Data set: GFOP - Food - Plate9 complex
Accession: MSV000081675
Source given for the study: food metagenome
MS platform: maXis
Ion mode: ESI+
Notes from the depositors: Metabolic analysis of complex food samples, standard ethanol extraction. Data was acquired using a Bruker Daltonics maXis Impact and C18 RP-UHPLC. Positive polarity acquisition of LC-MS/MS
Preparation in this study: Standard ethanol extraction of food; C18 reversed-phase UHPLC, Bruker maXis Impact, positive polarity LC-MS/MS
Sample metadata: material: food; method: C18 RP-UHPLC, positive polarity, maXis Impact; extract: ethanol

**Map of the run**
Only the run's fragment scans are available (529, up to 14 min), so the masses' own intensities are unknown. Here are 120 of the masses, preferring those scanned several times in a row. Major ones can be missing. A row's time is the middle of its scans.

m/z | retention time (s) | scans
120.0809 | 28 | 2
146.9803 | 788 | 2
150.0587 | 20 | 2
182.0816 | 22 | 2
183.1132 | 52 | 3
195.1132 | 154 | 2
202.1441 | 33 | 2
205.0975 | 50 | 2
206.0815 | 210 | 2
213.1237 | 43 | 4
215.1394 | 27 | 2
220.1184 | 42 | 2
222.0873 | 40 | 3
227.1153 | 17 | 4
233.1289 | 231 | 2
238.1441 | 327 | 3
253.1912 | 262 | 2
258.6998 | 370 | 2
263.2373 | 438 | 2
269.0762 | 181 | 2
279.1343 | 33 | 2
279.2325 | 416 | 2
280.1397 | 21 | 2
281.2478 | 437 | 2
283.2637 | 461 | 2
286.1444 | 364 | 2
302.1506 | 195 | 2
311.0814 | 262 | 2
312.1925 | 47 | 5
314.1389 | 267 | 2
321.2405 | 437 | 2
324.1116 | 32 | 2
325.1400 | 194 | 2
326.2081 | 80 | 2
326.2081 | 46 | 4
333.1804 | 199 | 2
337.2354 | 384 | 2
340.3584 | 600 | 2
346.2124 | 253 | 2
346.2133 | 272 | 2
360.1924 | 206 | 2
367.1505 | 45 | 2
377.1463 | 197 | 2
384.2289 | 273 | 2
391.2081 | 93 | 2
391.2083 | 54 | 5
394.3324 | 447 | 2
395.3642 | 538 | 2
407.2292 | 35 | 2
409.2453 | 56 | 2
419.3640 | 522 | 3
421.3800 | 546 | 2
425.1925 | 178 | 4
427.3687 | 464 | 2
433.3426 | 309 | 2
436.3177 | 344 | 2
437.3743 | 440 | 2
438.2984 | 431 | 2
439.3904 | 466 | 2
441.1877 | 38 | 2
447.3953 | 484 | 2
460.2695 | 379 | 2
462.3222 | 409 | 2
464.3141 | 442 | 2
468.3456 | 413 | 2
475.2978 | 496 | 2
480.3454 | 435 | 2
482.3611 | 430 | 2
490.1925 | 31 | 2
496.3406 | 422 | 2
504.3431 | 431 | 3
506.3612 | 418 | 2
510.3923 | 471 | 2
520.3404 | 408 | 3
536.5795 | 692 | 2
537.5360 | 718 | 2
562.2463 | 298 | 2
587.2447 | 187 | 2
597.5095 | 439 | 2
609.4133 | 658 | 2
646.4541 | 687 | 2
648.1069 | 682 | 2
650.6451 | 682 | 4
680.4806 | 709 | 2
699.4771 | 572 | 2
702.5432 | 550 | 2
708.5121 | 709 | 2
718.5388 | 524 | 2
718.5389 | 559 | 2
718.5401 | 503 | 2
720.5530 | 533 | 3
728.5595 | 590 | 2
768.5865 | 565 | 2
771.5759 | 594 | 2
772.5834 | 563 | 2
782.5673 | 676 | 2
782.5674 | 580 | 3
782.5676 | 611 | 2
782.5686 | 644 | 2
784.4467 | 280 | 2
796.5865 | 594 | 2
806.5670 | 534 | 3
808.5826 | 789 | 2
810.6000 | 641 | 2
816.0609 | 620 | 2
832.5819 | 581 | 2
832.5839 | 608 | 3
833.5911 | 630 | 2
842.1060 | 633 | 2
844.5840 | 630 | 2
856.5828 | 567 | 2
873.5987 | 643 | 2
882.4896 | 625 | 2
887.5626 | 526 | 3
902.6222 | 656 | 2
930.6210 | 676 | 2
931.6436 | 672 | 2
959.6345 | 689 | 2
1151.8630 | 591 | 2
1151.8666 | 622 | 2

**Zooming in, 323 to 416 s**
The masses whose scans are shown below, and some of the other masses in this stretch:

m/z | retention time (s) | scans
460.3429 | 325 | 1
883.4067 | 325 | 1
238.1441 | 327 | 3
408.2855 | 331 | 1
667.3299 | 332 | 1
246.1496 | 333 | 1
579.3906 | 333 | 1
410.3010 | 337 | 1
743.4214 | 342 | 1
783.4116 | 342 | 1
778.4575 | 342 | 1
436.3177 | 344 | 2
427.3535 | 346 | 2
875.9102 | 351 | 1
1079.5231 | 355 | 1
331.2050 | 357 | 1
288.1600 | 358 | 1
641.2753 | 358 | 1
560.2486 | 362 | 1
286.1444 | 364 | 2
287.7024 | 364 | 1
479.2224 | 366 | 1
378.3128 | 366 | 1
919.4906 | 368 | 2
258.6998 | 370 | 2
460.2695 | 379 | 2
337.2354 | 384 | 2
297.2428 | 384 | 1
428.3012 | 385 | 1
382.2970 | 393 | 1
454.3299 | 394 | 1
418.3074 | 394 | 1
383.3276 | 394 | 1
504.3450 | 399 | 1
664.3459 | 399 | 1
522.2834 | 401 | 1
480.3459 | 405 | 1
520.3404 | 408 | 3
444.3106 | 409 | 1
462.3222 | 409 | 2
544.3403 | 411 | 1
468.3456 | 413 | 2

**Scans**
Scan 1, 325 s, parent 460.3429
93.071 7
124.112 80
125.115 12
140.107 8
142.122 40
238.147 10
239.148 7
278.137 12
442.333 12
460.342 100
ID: The ion is C28H46NO4+. Confidence 0.98.
Peak assignments:
- m/z 460.342 C28H46NO4+ (precursor)
- m/z 442.333 C28H44NO3+
- m/z 142.122 C8H16NO+
- m/z 140.107 C8H14NO+
- m/z 124.112 C8H14N+
- m/z 93.071 C7H9+

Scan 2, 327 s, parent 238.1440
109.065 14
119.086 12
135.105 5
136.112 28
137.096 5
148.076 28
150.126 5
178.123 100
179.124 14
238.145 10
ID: Ion C13H20NO3+, likely [M+H]+ of C13H19NO3; structure open. Confidence 0.85.
Peak assignments:
- m/z 238.145 C13H20NO3+ (precursor)
- m/z 178.123 C11H16NO+
- m/z 148.076 C9H10NO+
- m/z 137.096 C9H13O+
- m/z 136.112 C9H14N+
- m/z 119.086 C9H11+
- m/z 109.065 C7H9O+

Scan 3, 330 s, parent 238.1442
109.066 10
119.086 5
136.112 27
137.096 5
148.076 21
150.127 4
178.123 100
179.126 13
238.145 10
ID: Ion C13H20NO3+, likely [M+H]+ of C13H19NO3; structure open. Confidence 0.86.
Peak assignments:
- m/z 238.145 C13H20NO3+ (precursor)
- m/z 178.123 C11H16NO+
- m/z 150.127 C10H16N+
- m/z 148.076 C9H10NO+
- m/z 137.096 C9H13O+
- m/z 136.112 C9H14N+
- m/z 119.086 C9H11+

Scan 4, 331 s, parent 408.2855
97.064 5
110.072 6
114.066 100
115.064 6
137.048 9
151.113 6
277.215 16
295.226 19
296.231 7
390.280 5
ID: Small ions: 114.066 C4H8N3O+. Ranked ion formulas (unconfirmed): C22H38N3O4+, score 0.31. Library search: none.

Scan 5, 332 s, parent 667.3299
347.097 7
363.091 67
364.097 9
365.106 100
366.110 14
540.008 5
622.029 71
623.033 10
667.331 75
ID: Ion C32H52NaO13+, likely [M+Na]+ of C32H52O13; structure open. Confidence 0.94.
Peak assignments:
- m/z 667.331 C32H52NaO13+ (precursor)
- m/z 365.106 C12H22NaO11+
- m/z 363.091 C12H20NaO11+
- m/z 347.097 C14H19O10+

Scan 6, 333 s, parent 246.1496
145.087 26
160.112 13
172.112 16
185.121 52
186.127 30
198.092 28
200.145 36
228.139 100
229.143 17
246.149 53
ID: The ion is C15H20NO2+. Confidence 0.98.
Peak assignments:
- m/z 246.149 C15H20NO2+ (precursor)
- m/z 228.139 C15H18NO+
- m/z 200.145 C14H18N+
- m/z 198.092 C13H12NO+
- m/z 186.127 C13H16N+
- m/z 185.121 C13H15N+•
- m/z 172.112 C12H14N+
- m/z 160.112 C11H14N+

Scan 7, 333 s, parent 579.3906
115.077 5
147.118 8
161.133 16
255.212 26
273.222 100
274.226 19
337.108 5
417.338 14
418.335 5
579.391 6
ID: [M+H]+ of C33H54O8; probably Timosaponin a1, CC1CCC2(OC1)OC1CC3C4CCC5CC(OC6OC(CO)C(O)C(O)C6O)CCC5(C)C4CCC3(C)C1C2C or a near isomer. Confidence 0.88.
Chance of each structure:
- Timosaponin a1, CC1CCC2(OC1)OC1CC3C4CCC5CC(OC6OC(CO)C(O)C(O)C6O)CCC5(C)C4CCC3(C)C1C2C as [M+H]+ 49%
- Asparagoside B, CC(CCC1(O)OC2CC3C4CCC5CC(O)CCC5(C)C4CCC3(C)C2C1C)COC1OC(CO)C(O)C(O)C1O as [M+H-H2O]+ 5%
- CC1CCC2(OC1)OC1CC3C4CCC5CC(OC(O)C(O)=C(O)C(O)CCO)CCC5(C)C4CCC3(C)C1C2C as [M+H]+ 3%
- something else 43%
Peak assignments:
- m/z 579.391 C33H55O8+ (precursor)
- m/z 417.338 C27H45O3+
- m/z 273.222 C19H29O+
- m/z 255.212 C19H27+
- m/z 161.133 C12H17+

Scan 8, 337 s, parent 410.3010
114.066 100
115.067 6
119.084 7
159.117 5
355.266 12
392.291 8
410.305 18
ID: Small ions: 159.117 C12H15+, 114.066 C4H8N3O+. Ranked ion formulas (unconfirmed): C22H40N3O4+, score 0.38. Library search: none.

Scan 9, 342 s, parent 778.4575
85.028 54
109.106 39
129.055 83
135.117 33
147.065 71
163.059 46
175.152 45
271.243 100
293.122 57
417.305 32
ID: Small ions: 135.117 C10H15+, 85.028 C4H5O2+. Formula: undetermined. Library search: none.

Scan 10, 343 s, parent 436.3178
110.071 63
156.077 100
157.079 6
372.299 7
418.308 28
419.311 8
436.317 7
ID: Ion C24H42N3O4+, likely [M+H]+ of C24H41N3O4; structure open. Confidence 0.99. Class: Carboxylic acids and derivatives.
Peak assignments:
- m/z 436.317 C24H42N3O4+ (precursor)
- m/z 418.308 C24H40N3O3+
- m/z 156.077 C6H10N3O2+
- m/z 110.071 C5H8N3+

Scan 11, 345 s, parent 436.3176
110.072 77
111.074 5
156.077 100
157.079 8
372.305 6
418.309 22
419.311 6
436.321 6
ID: Ion C24H42N3O4+, likely [M+H]+ of C24H41N3O4; structure open. Confidence 0.99. Class: Carboxylic acids and derivatives.
Peak assignments:
- m/z 436.321 C24H42N3O4+ (precursor)
- m/z 156.077 C6H10N3O2+
- m/z 110.072 C5H8N3+

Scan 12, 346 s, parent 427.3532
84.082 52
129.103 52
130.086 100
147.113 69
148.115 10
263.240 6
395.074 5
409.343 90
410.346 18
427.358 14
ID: Mass differences fit H2O to 409.343. Small ions: 147.113 C6H15N2O2+, 84.082 C5H10N+. Often a marker: 84.082 (lysine or pipecolate immonium); isomers are possible. Formula: undetermined. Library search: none.

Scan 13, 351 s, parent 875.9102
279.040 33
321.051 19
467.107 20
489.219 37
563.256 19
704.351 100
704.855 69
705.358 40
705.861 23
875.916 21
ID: Formula: undetermined. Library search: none.

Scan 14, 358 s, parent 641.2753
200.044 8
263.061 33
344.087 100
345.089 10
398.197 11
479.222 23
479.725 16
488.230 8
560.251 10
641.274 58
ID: Mass differences fit C6H10O5 to 479.222. Formula: undetermined. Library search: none.

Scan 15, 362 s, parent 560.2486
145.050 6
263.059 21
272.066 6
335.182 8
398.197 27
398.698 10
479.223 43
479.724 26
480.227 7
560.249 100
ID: Mass differences fit C6H10O5 to 398.197. Small ions: 145.050 C6H9O4+. Formula: undetermined. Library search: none.

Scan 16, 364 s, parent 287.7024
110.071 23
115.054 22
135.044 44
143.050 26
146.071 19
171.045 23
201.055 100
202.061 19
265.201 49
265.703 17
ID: Formula: undetermined. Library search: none.

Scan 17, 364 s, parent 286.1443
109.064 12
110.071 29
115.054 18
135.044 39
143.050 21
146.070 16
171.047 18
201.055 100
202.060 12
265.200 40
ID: The ion is C17H20NO3+. Confidence 1.00. Class: Benzodioxoles.
Peak assignments:
- m/z 201.055 C12H9O3+
- m/z 143.050 C10H7O+
- m/z 135.044 C8H7O2+
- m/z 115.054 C9H7+

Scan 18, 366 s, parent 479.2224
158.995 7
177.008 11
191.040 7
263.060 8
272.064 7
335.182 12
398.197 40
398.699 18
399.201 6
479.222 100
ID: Formula: undetermined. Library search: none.

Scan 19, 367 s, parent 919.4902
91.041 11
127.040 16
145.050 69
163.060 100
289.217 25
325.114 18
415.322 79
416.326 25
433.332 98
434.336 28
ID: Ion C45H75O19+, likely [M+H]+ of C45H74O19; structure open. Confidence 0.95. Class: Steroids and steroid derivatives.
Chance of each structure for C45H74O19 [M+H]+:
- CC1=C(CCC(C)COC2OC(CO)C(O)C(O)C2O)OC2CC3C4CCC5CC(OC6OC(CO)C(O)C(O)C6OC6OC(CO)C(O)C(O)C6O)C(O)CC5(C)C4CCC3(C)C12 4%
- CC1CCC2(OC1)OC1CC3C4CCC5CC(OC6OC(CO)C(O)C(OC7OC(CO)C(O)C(O)C7OC7OC(CO)C(O)C(O)C7O)C6O)C(O)CC5(C)C4CCC3(C)C1C2C 4%
- CC1CCC2(OC1)OC1CC3C4CCC5CC(OC6OC(CO)C(OC7OC(CO)C(O)C(O)C7O)C(O)C6OC6OC(CO)C(O)C(O)C6O)C(O)CC5(C)C4CCC3(C)C1C2C 3%
- something else 89%
Peak assignments:
- m/z 433.332 C27H45O4+
- m/z 415.322 C27H43O3+
- m/z 325.114 C12H21O10+
- m/z 289.217 C19H29O2+
- m/z 163.060 C6H11O5+
- m/z 145.050 C6H9O4+
- m/z 127.040 C6H7O3+

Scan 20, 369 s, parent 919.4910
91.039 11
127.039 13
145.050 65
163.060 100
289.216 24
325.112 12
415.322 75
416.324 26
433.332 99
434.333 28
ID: Ion C45H75O19+, likely [M+H]+ of C45H74O19; structure open. Confidence 0.95. Class: Steroids and steroid derivatives.
Chance of each structure for C45H74O19 [M+H]+:
- CC1=C(CCC(C)COC2OC(CO)C(O)C(O)C2O)OC2CC3C4CCC5CC(OC6OC(CO)C(O)C(O)C6OC6OC(CO)C(O)C(O)C6O)C(O)CC5(C)C4CCC3(C)C12 4%
- CC1CCC2(OC1)OC1CC3C4CCC5CC(OC6OC(CO)C(O)C(OC7OC(CO)C(O)C(O)C7OC7OC(CO)C(O)C(O)C7O)C6O)C(O)CC5(C)C4CCC3(C)C1C2C 4%
- CC1CCC2(OC1)OC1CC3C4CCC5CC(OC6OC(CO)C(OC7OC(CO)C(O)C(O)C7O)C(O)C6OC6OC(CO)C(O)C(O)C6O)C(O)CC5(C)C4CCC3(C)C1C2C 3%
- something else 89%
Peak assignments:
- m/z 433.332 C27H45O4+
- m/z 415.322 C27H43O3+
- m/z 289.216 C19H29O2+
- m/z 163.060 C6H11O5+
- m/z 145.050 C6H9O4+
- m/z 127.039 C6H7O3+
- m/z 91.039 C3H7O3+

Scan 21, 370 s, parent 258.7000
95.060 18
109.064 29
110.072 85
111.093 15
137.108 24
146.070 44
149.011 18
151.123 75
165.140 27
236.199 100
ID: Formula: undetermined. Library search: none.

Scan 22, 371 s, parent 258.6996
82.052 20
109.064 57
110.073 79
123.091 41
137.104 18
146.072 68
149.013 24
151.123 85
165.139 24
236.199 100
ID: Formula: undetermined. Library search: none.

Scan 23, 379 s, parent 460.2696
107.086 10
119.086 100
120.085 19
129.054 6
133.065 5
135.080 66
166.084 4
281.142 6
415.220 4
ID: Ranked ion formulas (unconfirmed): C26H38NO6+, score 0.77. If C26H38NO6+: fragments: 135.080 C9H11O+, 133.065 C9H9O+, 129.054 C6H9O3+, 119.086 C9H11+, 107.086 C8H11+. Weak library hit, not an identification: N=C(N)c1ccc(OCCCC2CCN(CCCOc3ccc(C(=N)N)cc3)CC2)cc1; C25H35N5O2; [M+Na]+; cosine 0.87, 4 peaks.

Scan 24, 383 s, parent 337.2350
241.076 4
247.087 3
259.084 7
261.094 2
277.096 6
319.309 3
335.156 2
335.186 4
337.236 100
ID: The ion is C18H34NaO4+. Another ion of the same compound would help confirm this.

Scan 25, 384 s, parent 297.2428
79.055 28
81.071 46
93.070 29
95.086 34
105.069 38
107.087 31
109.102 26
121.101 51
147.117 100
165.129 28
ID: Ion C18H33O3+, likely [M+H]+ of C18H32O3; structure open. Confidence 0.79.
Peak assignments:
- m/z 147.117 C11H15+
- m/z 121.101 C9H13+
- m/z 109.102 C8H13+
- m/z 107.087 C8H11+
- m/z 105.069 C8H9+
- m/z 95.086 C7H11+
- m/z 93.070 C7H9+
- m/z 81.071 C6H9+

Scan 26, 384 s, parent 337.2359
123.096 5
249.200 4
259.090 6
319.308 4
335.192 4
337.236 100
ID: The ion is C18H34NaO4+. Another ion of the same compound would help confirm this.

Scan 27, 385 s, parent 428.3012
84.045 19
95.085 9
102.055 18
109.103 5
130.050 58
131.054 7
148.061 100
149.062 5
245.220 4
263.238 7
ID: Ion C23H42NO6+, likely [M+H]+ of C23H41NO6; structure open. Confidence 0.94. Class: Carboxylic acids and derivatives.
Peak assignments:
- m/z 263.238 C18H31O+
- m/z 148.061 C5H10NO4+
- m/z 130.050 C5H8NO3+
- m/z 102.055 C4H8NO2+
- m/z 95.085 C7H11+
- m/z 84.045 C4H6NO+

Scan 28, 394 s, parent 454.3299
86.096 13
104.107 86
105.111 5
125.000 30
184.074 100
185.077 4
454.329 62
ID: Likely the lipid LPC O-14:0 (C22H48NO6P, [M+H]+). Confidence 0.80.
Peak assignments:
- m/z 454.329 C22H49NO6P+ (precursor)
- m/z 184.074 C5H15NO4P+
- m/z 125.000 C2H6O4P+
- m/z 104.107 C5H14NO+
- m/z 86.096 C5H12N+

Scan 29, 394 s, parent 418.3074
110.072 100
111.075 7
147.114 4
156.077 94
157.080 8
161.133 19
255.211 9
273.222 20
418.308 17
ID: Ion C24H40N3O3+, likely [M+H]+ of C24H39N3O3; structure open. Confidence 0.94. Class: Carboxylic acids and derivatives.
Peak assignments:
- m/z 418.308 C24H40N3O3+ (precursor)
- m/z 273.222 C19H29O+
- m/z 255.211 C19H27+
- m/z 161.133 C12H17+
- m/z 156.077 C6H10N3O2+
- m/z 110.072 C5H8N3+

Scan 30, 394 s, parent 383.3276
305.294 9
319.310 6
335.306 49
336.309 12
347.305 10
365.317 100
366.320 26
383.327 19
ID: Ion C22H43N2O3+, likely [M+H]+ of C22H42N2O3; structure open. Confidence 0.89.
Peak assignments:
- m/z 383.327 C22H43N2O3+ (precursor)
- m/z 365.317 C22H41N2O2+
- m/z 347.305 C22H39N2O+
- m/z 335.306 C21H39N2O+

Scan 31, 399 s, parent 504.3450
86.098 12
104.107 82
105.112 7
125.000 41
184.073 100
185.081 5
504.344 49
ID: Tentatively the lipid LPC O-18:3 (C26H50NO6P, [M+H]+). Confidence 0.54.
Peak assignments:
- m/z 504.344 C26H51NO6P+ (precursor)
- m/z 184.073 C5H15NO4P+
- m/z 125.000 C2H6O4P+
- m/z 104.107 C5H14NO+

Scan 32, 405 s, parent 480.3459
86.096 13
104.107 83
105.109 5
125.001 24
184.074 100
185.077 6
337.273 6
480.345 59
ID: Ion C24H51NO6P+, likely [M+H]+ of C24H50NO6P; structure open. Confidence 0.97. Class: Glycerophospholipids.
Peak assignments:
- m/z 480.345 C24H51NO6P+ (precursor)
- m/z 337.273 C21H37O3+
- m/z 184.074 C5H15NO4P+
- m/z 125.001 C2H6O4P+
- m/z 104.107 C5H14NO+
- m/z 86.096 C5H12N+

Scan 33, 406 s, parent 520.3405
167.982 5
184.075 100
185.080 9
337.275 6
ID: Likely the lipid LPC 18:2 (C26H50NO7P, [M+H]+). Confidence 0.82.
Peak assignments:
- m/z 337.275 C21H37O3+
- m/z 184.075 C12H10NO+

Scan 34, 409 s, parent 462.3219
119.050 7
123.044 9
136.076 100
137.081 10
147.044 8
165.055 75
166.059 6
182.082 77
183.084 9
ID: The ion is C27H44NO5+. Confidence 1.00. Class: Carboxylic acids and derivatives.
Peak assignments:
- m/z 182.082 C9H12NO3+
- m/z 165.055 C9H9O3+
- m/z 147.044 C9H7O2+
- m/z 136.076 C8H10NO+
- m/z 123.044 C7H7O2+
- m/z 119.050 C8H7O+

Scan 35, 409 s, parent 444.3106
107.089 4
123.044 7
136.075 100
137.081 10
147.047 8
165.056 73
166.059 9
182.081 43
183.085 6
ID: C27H41NO4, seen as [M+H]+: FA 18:2 amide of tyrosine. (N-acyl amide).
Peak assignments:
- m/z 182.081 C9H12NO3+
- m/z 165.056 C9H9O3+
- m/z 136.075 C8H10NO+
- m/z 123.044 C7H7O2+

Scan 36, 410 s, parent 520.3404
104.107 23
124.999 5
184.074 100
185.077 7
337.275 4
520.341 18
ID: Level 3: LPC 18:2 | C26H50NO7P | [M+H]+.
Peak assignments:
- m/z 520.341 C26H51NO7P+ (precursor)
- m/z 337.275 C21H37O3+
- m/z 184.074 C5H15NO4P+
- m/z 124.999 C2H6O4P+
- m/z 104.107 C5H14NO+

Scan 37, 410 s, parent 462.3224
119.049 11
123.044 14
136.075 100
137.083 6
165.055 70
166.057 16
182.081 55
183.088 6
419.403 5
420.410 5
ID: Ion C27H44NO5+, likely [M+H]+ of C27H43NO5; structure open. Confidence 0.99. Class: Carboxylic acids and derivatives.
Peak assignments:
- m/z 182.081 C9H12NO3+
- m/z 165.055 C9H9O3+
- m/z 136.075 C8H10NO+
- m/z 123.044 C7H7O2+
- m/z 119.049 C8H7O+

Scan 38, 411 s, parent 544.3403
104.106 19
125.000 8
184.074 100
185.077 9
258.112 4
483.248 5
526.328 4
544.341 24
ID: Fragments are those of a lysophosphatidylcholine. Mass fits LPC 20:4, C28H50NO7P, as [M+H]+. Double-bond position and branching are not determined.
Peak assignments:
- m/z 544.341 C28H51NO7P+ (precursor)
- m/z 258.112 C15H16NO3+
- m/z 184.074 C5H15NO4P+
- m/z 125.000 C2H6O4P+
- m/z 104.106 C5H14NO+

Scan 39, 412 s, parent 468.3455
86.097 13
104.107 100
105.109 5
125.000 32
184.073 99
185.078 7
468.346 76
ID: Tentatively the lipid LPC O-15:0 (C23H50NO6P, [M+H]+). Confidence 0.61.
Peak assignments:
- m/z 468.346 C23H51NO6P+ (precursor)
- m/z 184.073 C5H15NO4P+
- m/z 125.000 C2H6O4P+
- m/z 104.107 C5H14NO+
- m/z 86.097 C5H12N+

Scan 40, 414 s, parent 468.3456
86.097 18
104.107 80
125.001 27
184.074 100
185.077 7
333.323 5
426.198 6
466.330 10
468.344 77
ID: Tentatively the lipid LPC O-15:0 (C23H50NO6P, [M+H]+). Confidence 0.61.
Peak assignments:
- m/z 468.344 C23H51NO6P+ (precursor)
- m/z 184.074 C5H15NO4P+
- m/z 125.001 C2H6O4P+
- m/z 104.107 C5H14NO+
- m/z 86.097 C5H12N+

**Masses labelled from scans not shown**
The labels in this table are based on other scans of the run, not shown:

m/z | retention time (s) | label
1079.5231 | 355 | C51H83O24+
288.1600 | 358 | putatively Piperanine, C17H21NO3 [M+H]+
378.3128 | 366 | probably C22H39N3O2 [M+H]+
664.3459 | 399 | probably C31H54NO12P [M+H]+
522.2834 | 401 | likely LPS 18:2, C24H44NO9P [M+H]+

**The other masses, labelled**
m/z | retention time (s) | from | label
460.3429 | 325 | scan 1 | C28H46NO4+
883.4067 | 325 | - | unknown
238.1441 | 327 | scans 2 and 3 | probably C13H19NO3 [M+H]+
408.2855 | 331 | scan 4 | unknown
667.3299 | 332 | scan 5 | probably C32H52O13 [M+Na]+
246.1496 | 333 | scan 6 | C15H20NO2+
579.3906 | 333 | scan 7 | likely Timosaponin a1 or an isomer, C33H54O8 [M+H]+
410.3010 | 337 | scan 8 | unknown
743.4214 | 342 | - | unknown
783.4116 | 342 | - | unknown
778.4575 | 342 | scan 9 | unknown
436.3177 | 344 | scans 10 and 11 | probably C24H41N3O4 [M+H]+
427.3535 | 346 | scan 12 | unknown
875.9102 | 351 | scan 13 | unknown
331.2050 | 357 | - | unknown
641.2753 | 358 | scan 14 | unknown
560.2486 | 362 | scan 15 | unknown
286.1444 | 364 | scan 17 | C17H20NO3+
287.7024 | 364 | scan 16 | unknown
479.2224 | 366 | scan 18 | unknown
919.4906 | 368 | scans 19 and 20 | probably C45H74O19 [M+H]+
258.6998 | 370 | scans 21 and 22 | unknown
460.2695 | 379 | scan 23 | unknown
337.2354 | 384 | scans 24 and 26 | probably C18H34NaO4+
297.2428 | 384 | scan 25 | probably C18H32O3 [M+H]+
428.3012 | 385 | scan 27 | probably C23H41NO6 [M+H]+
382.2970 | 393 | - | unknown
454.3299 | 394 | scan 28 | likely LPC O-14:0, C22H48NO6P [M+H]+
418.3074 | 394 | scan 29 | probably C24H39N3O3 [M+H]+
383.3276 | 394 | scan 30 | probably C22H42N2O3 [M+H]+
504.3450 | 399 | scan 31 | tentatively LPC O-18:3, C26H50NO6P [M+H]+
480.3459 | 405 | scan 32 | probably C24H50NO6P [M+H]+
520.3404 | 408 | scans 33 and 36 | likely LPC 18:2, C26H50NO7P [M+H]+
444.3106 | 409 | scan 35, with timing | putatively FA 18:2 amide of tyrosine, C27H41NO4 [M+H]+, though it may just be [M+H-H2O]+ of the molecule that gives 462.3222 (C27H43NO5)
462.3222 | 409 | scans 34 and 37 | probably C27H43NO5 [M+H]+
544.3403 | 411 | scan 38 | LPC 20:4, C28H50NO7P [M+H]+
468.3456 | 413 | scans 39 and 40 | tentatively LPC O-15:0, C23H50NO6P [M+H]+